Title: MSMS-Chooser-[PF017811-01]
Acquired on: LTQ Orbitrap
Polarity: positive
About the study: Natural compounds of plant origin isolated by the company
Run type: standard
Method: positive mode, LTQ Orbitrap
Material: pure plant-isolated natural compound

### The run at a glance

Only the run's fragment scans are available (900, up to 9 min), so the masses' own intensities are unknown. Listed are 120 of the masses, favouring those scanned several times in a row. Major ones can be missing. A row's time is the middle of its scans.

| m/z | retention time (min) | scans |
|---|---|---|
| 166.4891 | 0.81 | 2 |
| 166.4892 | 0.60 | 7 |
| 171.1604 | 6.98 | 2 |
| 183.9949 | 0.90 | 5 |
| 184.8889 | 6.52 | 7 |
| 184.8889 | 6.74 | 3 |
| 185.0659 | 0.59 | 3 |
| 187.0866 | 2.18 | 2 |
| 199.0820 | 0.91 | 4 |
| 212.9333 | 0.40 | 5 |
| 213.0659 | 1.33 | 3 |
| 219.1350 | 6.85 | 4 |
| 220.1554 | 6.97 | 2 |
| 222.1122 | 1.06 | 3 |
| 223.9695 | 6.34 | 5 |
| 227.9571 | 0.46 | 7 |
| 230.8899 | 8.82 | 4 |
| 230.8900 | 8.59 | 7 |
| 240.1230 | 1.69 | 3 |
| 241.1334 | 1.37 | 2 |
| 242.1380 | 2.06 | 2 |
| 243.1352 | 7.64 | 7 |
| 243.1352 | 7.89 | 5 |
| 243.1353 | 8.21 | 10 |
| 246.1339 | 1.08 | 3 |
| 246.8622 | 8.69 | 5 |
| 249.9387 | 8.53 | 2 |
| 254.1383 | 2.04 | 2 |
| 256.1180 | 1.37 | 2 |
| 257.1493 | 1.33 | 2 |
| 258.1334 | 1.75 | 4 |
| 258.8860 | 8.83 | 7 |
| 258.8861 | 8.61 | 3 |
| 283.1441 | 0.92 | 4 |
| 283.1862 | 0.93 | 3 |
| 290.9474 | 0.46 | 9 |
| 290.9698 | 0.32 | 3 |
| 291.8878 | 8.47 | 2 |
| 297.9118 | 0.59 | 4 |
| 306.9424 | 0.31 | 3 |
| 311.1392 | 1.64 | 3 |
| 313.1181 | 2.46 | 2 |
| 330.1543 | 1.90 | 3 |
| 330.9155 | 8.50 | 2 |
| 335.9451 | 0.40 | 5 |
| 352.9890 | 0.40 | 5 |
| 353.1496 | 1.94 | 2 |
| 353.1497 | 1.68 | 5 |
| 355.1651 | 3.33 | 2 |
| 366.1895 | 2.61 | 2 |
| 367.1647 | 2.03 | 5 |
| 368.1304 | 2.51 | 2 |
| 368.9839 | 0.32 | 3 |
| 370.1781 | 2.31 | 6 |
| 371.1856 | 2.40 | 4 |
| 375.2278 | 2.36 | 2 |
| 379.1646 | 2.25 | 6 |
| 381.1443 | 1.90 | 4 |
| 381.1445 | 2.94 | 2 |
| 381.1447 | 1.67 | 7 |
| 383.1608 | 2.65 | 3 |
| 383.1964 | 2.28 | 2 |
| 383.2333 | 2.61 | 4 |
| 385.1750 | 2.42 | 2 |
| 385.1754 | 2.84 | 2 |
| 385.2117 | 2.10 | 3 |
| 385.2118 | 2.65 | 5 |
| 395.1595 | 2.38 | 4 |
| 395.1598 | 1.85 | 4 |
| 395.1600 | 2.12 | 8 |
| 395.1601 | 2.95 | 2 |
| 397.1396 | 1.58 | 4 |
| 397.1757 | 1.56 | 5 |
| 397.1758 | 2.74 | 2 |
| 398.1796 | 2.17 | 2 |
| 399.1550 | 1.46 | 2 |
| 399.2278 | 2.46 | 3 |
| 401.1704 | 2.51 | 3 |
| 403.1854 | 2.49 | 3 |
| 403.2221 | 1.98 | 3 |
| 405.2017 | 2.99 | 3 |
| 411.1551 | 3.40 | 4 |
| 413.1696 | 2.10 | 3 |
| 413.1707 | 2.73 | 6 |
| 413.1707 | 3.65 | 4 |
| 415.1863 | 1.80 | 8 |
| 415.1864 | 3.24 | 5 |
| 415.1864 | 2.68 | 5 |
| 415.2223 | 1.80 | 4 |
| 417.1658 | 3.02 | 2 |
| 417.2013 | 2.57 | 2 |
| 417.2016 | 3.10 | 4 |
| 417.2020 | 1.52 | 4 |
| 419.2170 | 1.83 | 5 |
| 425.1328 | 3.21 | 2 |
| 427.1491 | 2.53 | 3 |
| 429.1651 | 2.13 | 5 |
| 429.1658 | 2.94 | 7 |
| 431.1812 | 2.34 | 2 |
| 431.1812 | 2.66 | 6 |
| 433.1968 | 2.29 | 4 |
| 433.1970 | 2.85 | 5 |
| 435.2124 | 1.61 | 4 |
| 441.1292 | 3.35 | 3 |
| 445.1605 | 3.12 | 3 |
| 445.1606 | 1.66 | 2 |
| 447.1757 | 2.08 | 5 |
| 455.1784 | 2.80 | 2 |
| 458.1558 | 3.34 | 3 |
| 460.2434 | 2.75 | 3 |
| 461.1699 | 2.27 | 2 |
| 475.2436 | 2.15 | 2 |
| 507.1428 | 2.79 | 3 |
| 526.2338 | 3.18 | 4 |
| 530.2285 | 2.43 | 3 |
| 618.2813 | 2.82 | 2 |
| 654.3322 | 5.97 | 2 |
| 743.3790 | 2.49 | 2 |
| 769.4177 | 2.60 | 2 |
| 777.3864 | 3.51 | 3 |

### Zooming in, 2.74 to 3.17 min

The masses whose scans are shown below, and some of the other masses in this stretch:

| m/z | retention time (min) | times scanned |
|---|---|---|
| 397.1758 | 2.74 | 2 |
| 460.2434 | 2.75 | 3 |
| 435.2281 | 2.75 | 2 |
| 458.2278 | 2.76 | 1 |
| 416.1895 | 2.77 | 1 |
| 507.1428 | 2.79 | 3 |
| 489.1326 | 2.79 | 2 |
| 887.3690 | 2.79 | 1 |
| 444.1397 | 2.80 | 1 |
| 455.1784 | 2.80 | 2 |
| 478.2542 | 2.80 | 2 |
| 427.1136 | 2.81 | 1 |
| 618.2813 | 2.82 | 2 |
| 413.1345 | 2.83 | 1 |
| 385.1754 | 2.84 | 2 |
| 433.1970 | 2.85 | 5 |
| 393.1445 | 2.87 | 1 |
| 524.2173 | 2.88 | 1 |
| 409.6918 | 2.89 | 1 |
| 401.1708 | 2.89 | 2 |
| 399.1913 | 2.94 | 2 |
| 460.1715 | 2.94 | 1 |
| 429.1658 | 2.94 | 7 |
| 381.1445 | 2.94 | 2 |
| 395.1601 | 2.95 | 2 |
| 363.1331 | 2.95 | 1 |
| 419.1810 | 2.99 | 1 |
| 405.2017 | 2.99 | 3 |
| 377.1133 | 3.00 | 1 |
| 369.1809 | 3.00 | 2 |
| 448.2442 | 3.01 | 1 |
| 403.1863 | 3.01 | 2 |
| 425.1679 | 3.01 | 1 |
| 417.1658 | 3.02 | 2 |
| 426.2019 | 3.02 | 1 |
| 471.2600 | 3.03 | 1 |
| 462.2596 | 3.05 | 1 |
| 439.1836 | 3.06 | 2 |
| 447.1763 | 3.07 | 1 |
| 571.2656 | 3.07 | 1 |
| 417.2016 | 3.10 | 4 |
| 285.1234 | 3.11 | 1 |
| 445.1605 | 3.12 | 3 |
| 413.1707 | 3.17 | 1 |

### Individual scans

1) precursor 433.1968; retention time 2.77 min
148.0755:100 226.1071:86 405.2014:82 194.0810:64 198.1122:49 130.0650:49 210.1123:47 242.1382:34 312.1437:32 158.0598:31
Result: Ion C22H29N2O7+, likely [M+H]+ of C22H28N2O7; structure open.
Fragment ions:
- 130.0650 C9H8N+
- 148.0755 C9H10NO+
- 158.0598 C10H8NO+
- 194.0810 C10H12NO3+
- 198.1122 C10H16NO3+
- 210.1123 C11H16NO3+
- 226.1071 C11H16NO4+
- 242.1382 C12H20NO4+
- 312.1437 C15H22NO6+
- 405.2014 C21H29N2O6+

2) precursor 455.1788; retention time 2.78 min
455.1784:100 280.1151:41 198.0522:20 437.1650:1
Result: Comes out with scan 1, and the two masses fit one molecule, C22H28N2O7, as [M+H]+ there and [M+Na]+ here. That would make the ion C22H28N2NaO7+.
Fragment ions:
- 198.0522 C10H9NNaO2+
- 280.1151 C12H19NNaO5+
- 455.1784 precursor

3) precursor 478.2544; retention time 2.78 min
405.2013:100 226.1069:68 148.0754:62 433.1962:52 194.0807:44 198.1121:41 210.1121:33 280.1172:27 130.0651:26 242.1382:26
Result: Tentative composition C24H36N3O7+.
Fragment ions:
- 130.0651 C9H8N+
- 148.0754 C9H10NO+
- 194.0807 C10H12NO3+
- 198.1121 C10H16NO3+
- 210.1121 C11H16NO3+
- 226.1069 C11H16NO4+
- 242.1382 C12H20NO4+
- 280.1172 C14H18NO5+
- 405.2013 C21H29N2O6+
- 433.1962 C22H29N2O7+

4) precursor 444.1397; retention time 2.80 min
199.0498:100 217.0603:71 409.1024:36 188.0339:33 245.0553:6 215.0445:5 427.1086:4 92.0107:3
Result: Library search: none. Formula candidates: C21H22N3O8+, score 0.78. Top candidate: [M+H]+ of C21H21N3O8. Under C21H22N3O8+: fragments: 409.1024 C21H17N2O7+, 245.0553 C12H9N2O4+, 217.0603 C11H9N2O3+, 215.0445 C11H7N2O3+, 199.0498 C11H7N2O2+, 188.0339 C10H6NO3+. Neutral losses: H2O + NH3 to 409.1024.

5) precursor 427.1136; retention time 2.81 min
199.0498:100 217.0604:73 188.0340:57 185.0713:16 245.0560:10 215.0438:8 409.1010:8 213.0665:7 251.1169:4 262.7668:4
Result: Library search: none. Formula candidates: C21H19N2O8+, score 0.73. Under C21H19N2O8+: peaks explained: 409.1010 C21H17N2O7+, 251.1169 C16H15N2O+, 245.0560 C12H9N2O4+, 217.0604 C11H9N2O3+, 213.0665 C12H9N2O2+, 199.0498 C11H7N2O2+, 188.0340 C10H6NO3+, 185.0713 C11H9N2O+.

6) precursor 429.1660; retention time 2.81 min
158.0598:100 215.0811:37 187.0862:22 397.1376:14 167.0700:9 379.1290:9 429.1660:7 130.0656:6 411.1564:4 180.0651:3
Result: Tentative composition C22H25N2O7+.
Fragment ions:
- 130.0656 C9H8N+
- 158.0598 C10H8NO+
- 167.0700 C9H11O3+
- 187.0862 C11H11N2O+
- 215.0811 C12H11N2O2+
- 379.1290 C21H19N2O5+
- 397.1376 C21H21N2O6+
- 429.1660 precursor

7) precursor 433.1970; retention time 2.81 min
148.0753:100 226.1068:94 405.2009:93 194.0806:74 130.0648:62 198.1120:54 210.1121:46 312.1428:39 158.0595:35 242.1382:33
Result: Ion C22H29N2O7+, likely [M+H]+ of C22H28N2O7; structure open.
Fragment ions:
- 130.0648 C9H8N+
- 148.0753 C9H10NO+
- 158.0595 C10H8NO+
- 194.0806 C10H12NO3+
- 198.1120 C10H16NO3+
- 210.1121 C11H16NO3+
- 226.1068 C11H16NO4+
- 242.1382 C12H20NO4+
- 312.1428 C15H22NO6+
- 405.2009 C21H29N2O6+

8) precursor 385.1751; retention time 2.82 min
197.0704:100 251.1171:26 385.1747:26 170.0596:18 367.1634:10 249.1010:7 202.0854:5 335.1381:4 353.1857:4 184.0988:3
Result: The ion is C21H25N2O5+.
Fragment ions:
- 170.0596 C11H8NO+
- 197.0704 C12H9N2O+
- 202.0854 C12H12NO2+
- 249.1010 C16H13N2O+
- 251.1171 C16H15N2O+
- 335.1381 C20H19N2O3+
- 367.1634 C21H23N2O4+
- 385.1747 precursor

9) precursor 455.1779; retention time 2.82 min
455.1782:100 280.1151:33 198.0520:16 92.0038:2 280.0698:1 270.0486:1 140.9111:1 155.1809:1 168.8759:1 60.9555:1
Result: Appears at about the same time as scan 1, and together they fit one molecule, C22H28N2O7, as [M+H]+ there and [M+Na]+ here. So this ion is probably C22H28N2NaO7+.
Fragment ions:
- 198.0520 C10H9NNaO2+
- 280.1151 C12H19NNaO5+
- 455.1782 precursor

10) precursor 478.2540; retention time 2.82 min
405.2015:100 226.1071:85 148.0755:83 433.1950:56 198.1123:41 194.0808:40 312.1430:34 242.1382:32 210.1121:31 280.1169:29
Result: Tentative composition C24H36N3O7+.
Fragment ions:
- 148.0755 C9H10NO+
- 194.0808 C10H12NO3+
- 198.1123 C10H16NO3+
- 210.1121 C11H16NO3+
- 226.1071 C11H16NO4+
- 242.1382 C12H20NO4+
- 280.1169 C14H18NO5+
- 312.1430 C15H22NO6+
- 405.2015 C21H29N2O6+
- 433.1950 C22H29N2O7+

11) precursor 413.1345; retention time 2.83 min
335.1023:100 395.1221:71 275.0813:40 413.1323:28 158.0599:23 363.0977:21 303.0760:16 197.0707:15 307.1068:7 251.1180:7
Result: Ion C21H21N2O7+, likely [M+H]+ of C21H20N2O7; structure open.
Fragment ions:
- 158.0599 C10H8NO+
- 197.0707 C12H9N2O+
- 251.1180 C16H15N2O+
- 275.0813 C17H11N2O2+
- 303.0760 C18H11N2O3+
- 307.1068 C18H15N2O3+
- 335.1023 C19H15N2O4+
- 363.0977 C20H15N2O5+
- 395.1221 C21H19N2O6+
- 413.1323 precursor

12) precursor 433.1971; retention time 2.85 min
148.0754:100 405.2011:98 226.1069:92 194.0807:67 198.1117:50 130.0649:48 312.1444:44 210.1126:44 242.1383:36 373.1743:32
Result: Ion C22H29N2O7+, likely [M+H]+ of C22H28N2O7; structure open. Likely class: Organooxygen compounds.
Fragment ions:
- 130.0649 C9H8N+
- 148.0754 C9H10NO+
- 194.0807 C10H12NO3+
- 198.1117 C10H16NO3+
- 210.1126 C11H16NO3+
- 226.1069 C11H16NO4+
- 242.1383 C12H20NO4+
- 312.1444 C15H22NO6+
- 373.1743 C20H25N2O5+
- 405.2011 C21H29N2O6+

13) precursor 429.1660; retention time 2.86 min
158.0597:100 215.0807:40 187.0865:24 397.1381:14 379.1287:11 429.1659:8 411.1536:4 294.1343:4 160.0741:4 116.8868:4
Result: Tentative composition C22H25N2O7+.
Fragment ions:
- 158.0597 C10H8NO+
- 187.0865 C11H11N2O+
- 215.0807 C12H11N2O2+
- 379.1287 C21H19N2O5+
- 397.1381 C21H21N2O6+
- 411.1536 C22H23N2O6+
- 429.1659 precursor

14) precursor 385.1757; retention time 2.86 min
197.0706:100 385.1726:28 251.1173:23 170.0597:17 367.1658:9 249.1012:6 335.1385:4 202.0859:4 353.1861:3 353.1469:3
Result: The ion is C21H25N2O5+.
Fragment ions:
- 170.0597 C11H8NO+
- 197.0706 C12H9N2O+
- 202.0859 C12H12NO2+
- 249.1012 C16H13N2O+
- 251.1173 C16H15N2O+
- 335.1385 C20H19N2O3+
- 367.1658 C21H23N2O4+
- 385.1726 precursor

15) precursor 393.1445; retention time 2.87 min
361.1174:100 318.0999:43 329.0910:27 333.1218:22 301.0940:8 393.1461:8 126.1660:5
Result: Ion C22H21N2O5+, likely [M+H]+ of C22H20N2O5; structure open.
Ranked candidates for C22H20N2O5 [M+H]+:
- CCC(C(=O)OC)c1cc(=O)n2c(c1C(=O)OC)-c1nc3ccccc3cc1C2 (12%)
- COC(=O)c1c(-c2ccc3c(c2)CC(C)O3)nn(-c2ccccc2)c1C(=O)OC (6%)
- none of these (82%)
Fragment ions:
- 318.0999 C19H14N2O3+•
- 329.0910 C20H13N2O3+
- 333.1218 C20H17N2O3+
- 361.1174 C21H17N2O4+
- 393.1461 precursor

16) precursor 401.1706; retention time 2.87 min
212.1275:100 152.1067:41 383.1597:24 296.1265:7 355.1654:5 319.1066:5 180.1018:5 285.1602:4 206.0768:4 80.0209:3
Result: Tentative composition C21H25N2O6+.
Fragment ions:
- 152.1067 C9H14NO+
- 180.1018 C10H14NO2+
- 212.1275 C11H18NO3+
- 285.1602 C17H21N2O2+
- 296.1265 C18H18NO3+
- 319.1066 C19H15N2O3+
- 355.1654 C20H23N2O4+
- 383.1597 C21H23N2O5+

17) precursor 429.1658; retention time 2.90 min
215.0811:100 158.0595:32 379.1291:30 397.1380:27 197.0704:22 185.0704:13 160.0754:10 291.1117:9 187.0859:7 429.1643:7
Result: The ion is C22H25N2O7+.
Fragment ions:
- 158.0595 C10H8NO+
- 160.0754 C10H10NO+
- 185.0704 C11H9N2O+
- 187.0859 C11H11N2O+
- 197.0704 C12H9N2O+
- 215.0811 C12H11N2O2+
- 291.1117 C18H15N2O2+
- 379.1291 C21H19N2O5+
- 397.1380 C21H21N2O6+
- 429.1643 precursor

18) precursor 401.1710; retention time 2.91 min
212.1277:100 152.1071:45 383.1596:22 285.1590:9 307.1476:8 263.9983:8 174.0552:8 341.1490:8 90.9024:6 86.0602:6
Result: Tentative composition C21H25N2O6+.
Fragment ions:
- 86.0602 C4H8NO+
- 152.1071 C9H14NO+
- 174.0552 C10H8NO2+
- 212.1277 C11H18NO3+
- 285.1590 C17H21N2O2+
- 341.1490 C19H21N2O4+
- 383.1596 C21H23N2O5+

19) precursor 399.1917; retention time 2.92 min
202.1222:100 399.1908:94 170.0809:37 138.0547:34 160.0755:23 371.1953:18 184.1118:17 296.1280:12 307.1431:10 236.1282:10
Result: Ion C22H27N2O5+, likely [M+H]+ of C22H26N2O5; structure open.
Fragment ions:
- 138.0547 C7H8NO2+
- 160.0755 C10H10NO+
- 170.0809 C8H12NO3+
- 184.1118 C13H14N+
- 202.1222 C13H16NO+
- 236.1282 C13H18NO3+
- 296.1280 C18H18NO3+
- 307.1431 C19H19N2O2+
- 371.1953 C21H27N2O4+
- 399.1908 precursor

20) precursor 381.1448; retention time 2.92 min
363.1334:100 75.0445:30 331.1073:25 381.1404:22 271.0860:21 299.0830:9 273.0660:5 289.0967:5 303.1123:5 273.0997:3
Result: Ion C21H21N2O5+, likely [M+H]+ of C21H20N2O5; structure open.
Fragment ions:
- 75.0445 C3H7O2+
- 271.0860 C18H11N2O+
- 289.0967 C18H13N2O2+
- 303.1123 C19H15N2O2+
- 331.1073 C20H15N2O3+
- 363.1334 C21H19N2O4+
- 381.1404 precursor

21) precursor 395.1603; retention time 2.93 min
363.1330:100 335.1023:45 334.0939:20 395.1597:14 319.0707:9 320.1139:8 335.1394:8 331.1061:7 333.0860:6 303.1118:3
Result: Ion C22H23N2O5+, likely [M+H]+ of C22H22N2O5; structure open.
Fragment ions:
- 331.1061 C20H15N2O3+
- 333.0860 C19H13N2O4+
- 334.0939 C19H14N2O4+•
- 335.1023 C19H15N2O4+
- 335.1394 C20H19N2O3+
- 363.1330 C21H19N2O4+
- 395.1597 precursor

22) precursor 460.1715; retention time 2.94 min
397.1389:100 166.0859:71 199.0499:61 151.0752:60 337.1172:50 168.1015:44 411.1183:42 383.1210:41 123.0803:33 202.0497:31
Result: Tentative composition C22H26N3O8+.
Fragment ions:
- 123.0803 C8H11O+
- 151.0752 C9H11O2+
- 166.0859 C9H12NO2+
- 168.1015 C9H14NO2+
- 199.0499 C11H7N2O2+
- 202.0497 C11H8NO3+
- 337.1172 C19H17N2O4+
- 397.1389 C21H21N2O6+
- 411.1183 C21H19N2O7+

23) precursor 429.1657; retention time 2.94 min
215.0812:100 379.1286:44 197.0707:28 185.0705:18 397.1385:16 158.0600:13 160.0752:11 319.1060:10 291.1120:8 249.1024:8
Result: The ion is C22H25N2O7+.
Fragment ions:
- 158.0600 C10H8NO+
- 160.0752 C10H10NO+
- 185.0705 C11H9N2O+
- 197.0707 C12H9N2O+
- 215.0812 C12H11N2O2+
- 249.1024 C16H13N2O+
- 291.1120 C18H15N2O2+
- 319.1060 C19H15N2O3+
- 379.1286 C21H19N2O5+
- 397.1385 C21H21N2O6+

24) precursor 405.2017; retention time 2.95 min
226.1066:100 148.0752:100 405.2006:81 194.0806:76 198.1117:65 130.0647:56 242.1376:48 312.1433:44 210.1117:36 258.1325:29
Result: Ion C21H29N2O6+, likely [M+H]+ of C21H28N2O6; structure open.
Fragment ions:
- 130.0647 C9H8N+
- 148.0752 C9H10NO+
- 194.0806 C10H12NO3+
- 198.1117 C10H16NO3+
- 210.1117 C11H16NO3+
- 226.1066 C11H16NO4+
- 242.1376 C12H20NO4+
- 258.1325 C12H20NO5+
- 312.1433 C15H22NO6+
- 405.2006 precursor

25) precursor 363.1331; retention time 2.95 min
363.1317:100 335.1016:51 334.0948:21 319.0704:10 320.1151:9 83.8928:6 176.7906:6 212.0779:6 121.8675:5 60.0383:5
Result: Tentative composition C21H19N2O4+. This ion alone may not settle the call.
Fragment ions:
- 319.0704 C18H11N2O4+
- 320.1151 C19H16N2O3+•
- 334.0948 C19H14N2O4+•
- 335.1016 C19H15N2O4+
- 363.1317 precursor

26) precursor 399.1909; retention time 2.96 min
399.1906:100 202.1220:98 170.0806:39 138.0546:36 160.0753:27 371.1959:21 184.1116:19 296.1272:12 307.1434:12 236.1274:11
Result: Ion C22H27N2O5+, likely [M+H]+ of C22H26N2O5; structure open.
Fragment ions:
- 138.0546 C7H8NO2+
- 160.0753 C10H10NO+
- 170.0806 C8H12NO3+
- 184.1116 C13H14N+
- 202.1220 C13H16NO+
- 236.1274 C13H18NO3+
- 296.1272 C18H18NO3+
- 307.1434 C19H19N2O2+
- 371.1959 C21H27N2O4+
- 399.1906 precursor

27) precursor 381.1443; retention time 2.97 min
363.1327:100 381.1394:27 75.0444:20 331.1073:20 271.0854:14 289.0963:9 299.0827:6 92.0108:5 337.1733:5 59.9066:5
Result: Ion C21H21N2O5+, likely [M+H]+ of C21H20N2O5; structure open.
Fragment ions:
- 75.0444 C3H7O2+
- 271.0854 C18H11N2O+
- 289.0963 C18H13N2O2+
- 299.0827 C19H11N2O2+
- 331.1073 C20H15N2O3+
- 363.1327 C21H19N2O4+

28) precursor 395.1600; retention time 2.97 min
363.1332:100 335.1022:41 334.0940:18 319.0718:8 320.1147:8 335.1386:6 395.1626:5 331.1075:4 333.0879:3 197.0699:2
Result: Ion C22H23N2O5+, likely [M+H]+ of C22H22N2O5; structure open.
Fragment ions:
- 334.0940 C19H14N2O4+•
- 335.1022 C19H15N2O4+
- 335.1386 C20H19N2O3+
- 363.1332 C21H19N2O4+
- 395.1626 precursor

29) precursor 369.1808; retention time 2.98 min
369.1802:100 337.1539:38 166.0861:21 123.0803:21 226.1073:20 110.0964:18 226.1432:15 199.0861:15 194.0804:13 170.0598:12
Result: Ion C21H25N2O4+, likely [M+H]+ of C21H24N2O4; structure open.
Fragment ions:
- 110.0964 C7H12N+
- 123.0803 C8H11O+
- 166.0861 C9H12NO2+
- 170.0598 C11H8NO+
- 194.0804 C10H12NO3+
- 199.0861 C12H11N2O+
- 226.1073 C11H16NO4+
- 226.1432 C12H20NO3+
- 337.1539 C20H21N2O3+
- 369.1802 precursor

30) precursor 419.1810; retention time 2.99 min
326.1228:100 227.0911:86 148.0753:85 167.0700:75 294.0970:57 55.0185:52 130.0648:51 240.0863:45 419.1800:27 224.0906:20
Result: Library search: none. Formula candidates: C21H27N2O7+, score 0.80. Top candidate: [M+H]+ of C21H26N2O7. Under C21H27N2O7+: assigned product ions: 326.1228 C15H20NO7+, 294.0970 C14H16NO6+, 240.0863 C11H14NO5+, 227.0911 C11H15O5+, 224.0906 C11H14NO4+, 167.0700 C9H11O3+, 148.0753 C9H10NO+, 130.0648 C9H8N+, 55.0185 C3H3O+.

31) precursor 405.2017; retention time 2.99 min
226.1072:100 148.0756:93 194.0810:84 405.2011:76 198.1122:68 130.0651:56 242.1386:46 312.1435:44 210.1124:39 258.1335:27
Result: Ion C21H29N2O6+, likely [M+H]+ of C21H28N2O6; structure open.
Fragment ions:
- 130.0651 C9H8N+
- 148.0756 C9H10NO+
- 194.0810 C10H12NO3+
- 198.1122 C10H16NO3+
- 210.1124 C11H16NO3+
- 226.1072 C11H16NO4+
- 242.1386 C12H20NO4+
- 258.1335 C12H20NO5+
- 312.1435 C15H22NO6+
- 405.2011 precursor

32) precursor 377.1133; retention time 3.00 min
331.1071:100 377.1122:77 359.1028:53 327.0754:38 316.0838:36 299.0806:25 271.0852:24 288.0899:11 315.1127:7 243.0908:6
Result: The ion is C21H17N2O5+.
Ranked candidates for C21H16N2O5 [M+H]+:
- COc1cc(-c2ccc3c(c2)Nc2ccc(C(=O)O)cc2NC3=O)ccc1O (19%)
- none of these (81%)
Fragment ions:
- 243.0908 C17H11N2+
- 271.0852 C18H11N2O+
- 288.0899 C18H12N2O2+•
- 299.0806 C19H11N2O2+
- 315.1127 C20H15N2O2+
- 316.0838 C19H12N2O3+•
- 327.0754 C20H11N2O3+
- 331.1071 C20H15N2O3+
- 359.1028 C21H15N2O4+
- 377.1122 precursor

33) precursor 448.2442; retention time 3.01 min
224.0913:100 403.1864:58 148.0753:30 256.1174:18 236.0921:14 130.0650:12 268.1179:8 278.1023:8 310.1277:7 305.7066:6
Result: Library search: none. Formula candidates: C23H34N3O6+, score 0.39. Neutral losses: C2H7N to 403.1864. Low-mass fragments fit 130.0650 C9H8N+.

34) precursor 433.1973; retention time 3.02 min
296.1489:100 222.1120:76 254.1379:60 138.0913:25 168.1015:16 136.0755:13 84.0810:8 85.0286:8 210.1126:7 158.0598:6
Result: Tentative composition C22H29N2O7+.
Fragment ions:
- 84.0810 C5H10N+
- 85.0286 C4H5O2+
- 136.0755 C8H10NO+
- 138.0913 C8H12NO+
- 158.0598 C10H8NO+
- 168.1015 C9H14NO2+
- 210.1126 C11H16NO3+
- 222.1120 C12H16NO3+
- 254.1379 C13H20NO4+
- 296.1489 C15H22NO5+

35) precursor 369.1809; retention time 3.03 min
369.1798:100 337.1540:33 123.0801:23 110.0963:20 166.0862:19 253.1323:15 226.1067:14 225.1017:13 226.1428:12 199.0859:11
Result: Ion C21H25N2O4+, likely [M+H]+ of C21H24N2O4; structure open.
Fragment ions:
- 110.0963 C7H12N+
- 123.0801 C8H11O+
- 166.0862 C9H12NO2+
- 199.0859 C12H11N2O+
- 225.1017 C14H13N2O+
- 226.1067 C11H16NO4+
- 226.1428 C12H20NO3+
- 253.1323 C16H17N2O+
- 337.1540 C20H21N2O3+
- 369.1798 precursor

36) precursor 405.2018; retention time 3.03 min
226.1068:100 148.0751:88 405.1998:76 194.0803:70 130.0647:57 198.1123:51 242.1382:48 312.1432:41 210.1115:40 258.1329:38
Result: Ion C21H29N2O6+, likely [M+H]+ of C21H28N2O6; structure open.
Fragment ions:
- 130.0647 C9H8N+
- 148.0751 C9H10NO+
- 194.0803 C10H12NO3+
- 198.1123 C10H16NO3+
- 210.1115 C11H16NO3+
- 226.1068 C11H16NO4+
- 242.1382 C12H20NO4+
- 258.1329 C12H20NO5+
- 312.1432 C15H22NO6+
- 405.1998 precursor

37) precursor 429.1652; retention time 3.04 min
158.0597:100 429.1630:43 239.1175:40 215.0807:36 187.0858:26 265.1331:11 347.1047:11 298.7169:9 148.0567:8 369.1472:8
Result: The ion is C22H25N2O7+. This scan alone may not settle the call.
Fragment ions:
- 158.0597 C10H8NO+
- 187.0858 C11H11N2O+
- 215.0807 C12H11N2O2+
- 239.1175 C15H15N2O+
- 265.1331 C17H17N2O+
- 429.1630 precursor

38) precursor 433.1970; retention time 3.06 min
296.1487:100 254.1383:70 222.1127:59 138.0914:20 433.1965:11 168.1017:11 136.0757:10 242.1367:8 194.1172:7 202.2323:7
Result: Tentative composition C22H29N2O7+.
Fragment ions:
- 136.0757 C8H10NO+
- 138.0914 C8H12NO+
- 168.1017 C9H14NO2+
- 194.1172 C11H16NO2+
- 222.1127 C12H16NO3+
- 254.1383 C13H20NO4+
- 296.1487 C15H22NO5+
- 433.1965 precursor

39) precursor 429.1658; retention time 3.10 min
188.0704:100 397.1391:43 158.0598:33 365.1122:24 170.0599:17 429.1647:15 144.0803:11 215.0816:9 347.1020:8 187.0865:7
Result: The ion is C22H25N2O7+.
Fragment ions:
- 144.0803 C10H10N+
- 158.0598 C10H8NO+
- 170.0599 C11H8NO+
- 187.0865 C11H11N2O+
- 188.0704 C11H10NO2+
- 215.0816 C12H11N2O2+
- 347.1020 C20H15N2O4+
- 365.1122 C20H17N2O5+
- 397.1391 C21H21N2O6+
- 429.1647 precursor

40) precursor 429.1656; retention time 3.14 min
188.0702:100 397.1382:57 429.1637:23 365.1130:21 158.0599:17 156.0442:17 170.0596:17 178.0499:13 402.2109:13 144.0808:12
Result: The ion is C22H25N2O7+.
Fragment ions:
- 144.0808 C10H10N+
- 156.0442 C10H6NO+
- 158.0599 C10H8NO+
- 170.0596 C11H8NO+
- 178.0499 C9H8NO3+
- 188.0702 C11H10NO2+
- 365.1130 C20H17N2O5+
- 397.1382 C21H21N2O6+
- 429.1637 precursor

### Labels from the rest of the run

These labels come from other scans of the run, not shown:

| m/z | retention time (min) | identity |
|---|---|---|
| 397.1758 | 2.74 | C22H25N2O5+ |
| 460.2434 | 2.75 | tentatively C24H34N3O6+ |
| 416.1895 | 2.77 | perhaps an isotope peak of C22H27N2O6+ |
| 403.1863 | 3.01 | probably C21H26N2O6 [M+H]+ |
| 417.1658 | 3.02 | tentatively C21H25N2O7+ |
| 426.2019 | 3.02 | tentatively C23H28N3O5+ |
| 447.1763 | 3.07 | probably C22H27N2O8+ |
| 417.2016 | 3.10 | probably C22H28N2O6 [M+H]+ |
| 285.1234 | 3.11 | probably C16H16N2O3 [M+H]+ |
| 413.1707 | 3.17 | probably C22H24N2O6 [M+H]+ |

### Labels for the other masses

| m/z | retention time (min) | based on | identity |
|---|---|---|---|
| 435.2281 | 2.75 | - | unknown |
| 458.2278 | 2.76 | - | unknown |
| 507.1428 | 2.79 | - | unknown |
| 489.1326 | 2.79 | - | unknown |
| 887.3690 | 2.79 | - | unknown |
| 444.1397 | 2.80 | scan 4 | unknown |
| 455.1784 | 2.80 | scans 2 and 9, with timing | probably [M+Na]+ of the molecule that gives 433.1970 (C22H28N2O7) |
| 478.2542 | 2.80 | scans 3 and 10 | tentatively C24H36N3O7+ |
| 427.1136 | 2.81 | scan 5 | unknown |
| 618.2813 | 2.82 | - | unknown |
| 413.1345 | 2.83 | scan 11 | probably C21H20N2O7 [M+H]+ |
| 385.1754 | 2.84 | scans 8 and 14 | C21H25N2O5+ |
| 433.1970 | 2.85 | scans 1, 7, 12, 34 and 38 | probably C22H28N2O7 [M+H]+ |
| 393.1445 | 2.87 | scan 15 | probably C22H20N2O5 [M+H]+ |
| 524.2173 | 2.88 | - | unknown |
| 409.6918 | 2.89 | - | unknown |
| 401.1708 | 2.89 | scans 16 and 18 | tentatively C21H25N2O6+ |
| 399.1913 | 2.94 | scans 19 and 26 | probably C22H26N2O5 [M+H]+ |
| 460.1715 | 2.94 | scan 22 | tentatively C22H26N3O8+ |
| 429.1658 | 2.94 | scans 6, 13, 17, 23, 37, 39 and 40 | tentatively C22H25N2O7+ |
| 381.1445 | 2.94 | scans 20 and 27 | probably C21H20N2O5 [M+H]+ |
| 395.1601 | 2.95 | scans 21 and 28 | probably C22H22N2O5 [M+H]+ |
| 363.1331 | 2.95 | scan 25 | tentatively C21H19N2O4+ |
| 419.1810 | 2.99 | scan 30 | unknown |
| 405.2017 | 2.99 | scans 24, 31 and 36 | probably C21H28N2O6 [M+H]+ |
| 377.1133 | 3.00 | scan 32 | C21H17N2O5+ |
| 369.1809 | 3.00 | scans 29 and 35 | probably C21H24N2O4 [M+H]+ |
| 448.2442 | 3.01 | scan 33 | unknown |
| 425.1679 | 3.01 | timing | probably [M+Na]+ of the molecule that gives 403.1863 (C21H26N2O6) |
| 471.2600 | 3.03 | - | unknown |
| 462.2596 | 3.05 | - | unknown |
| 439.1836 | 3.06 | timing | probably [M+Na]+ of the molecule that gives 417.2016 (C22H28N2O6) |
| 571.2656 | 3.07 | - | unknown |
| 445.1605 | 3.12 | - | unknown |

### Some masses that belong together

- At 2.85 min, 2 masses probably come from one molecule, C22H28N2O7: 433.1970 [M+H]+ and 455.1784 [M+Na]+.
- At 3.01 min, 2 masses probably come from one molecule, C21H26N2O6: 403.1863 [M+H]+ and 425.1679 [M+Na]+.
- At 3.10 min, 2 masses probably come from one molecule, C22H28N2O6: 417.2016 [M+H]+ and 439.1836 [M+Na]+.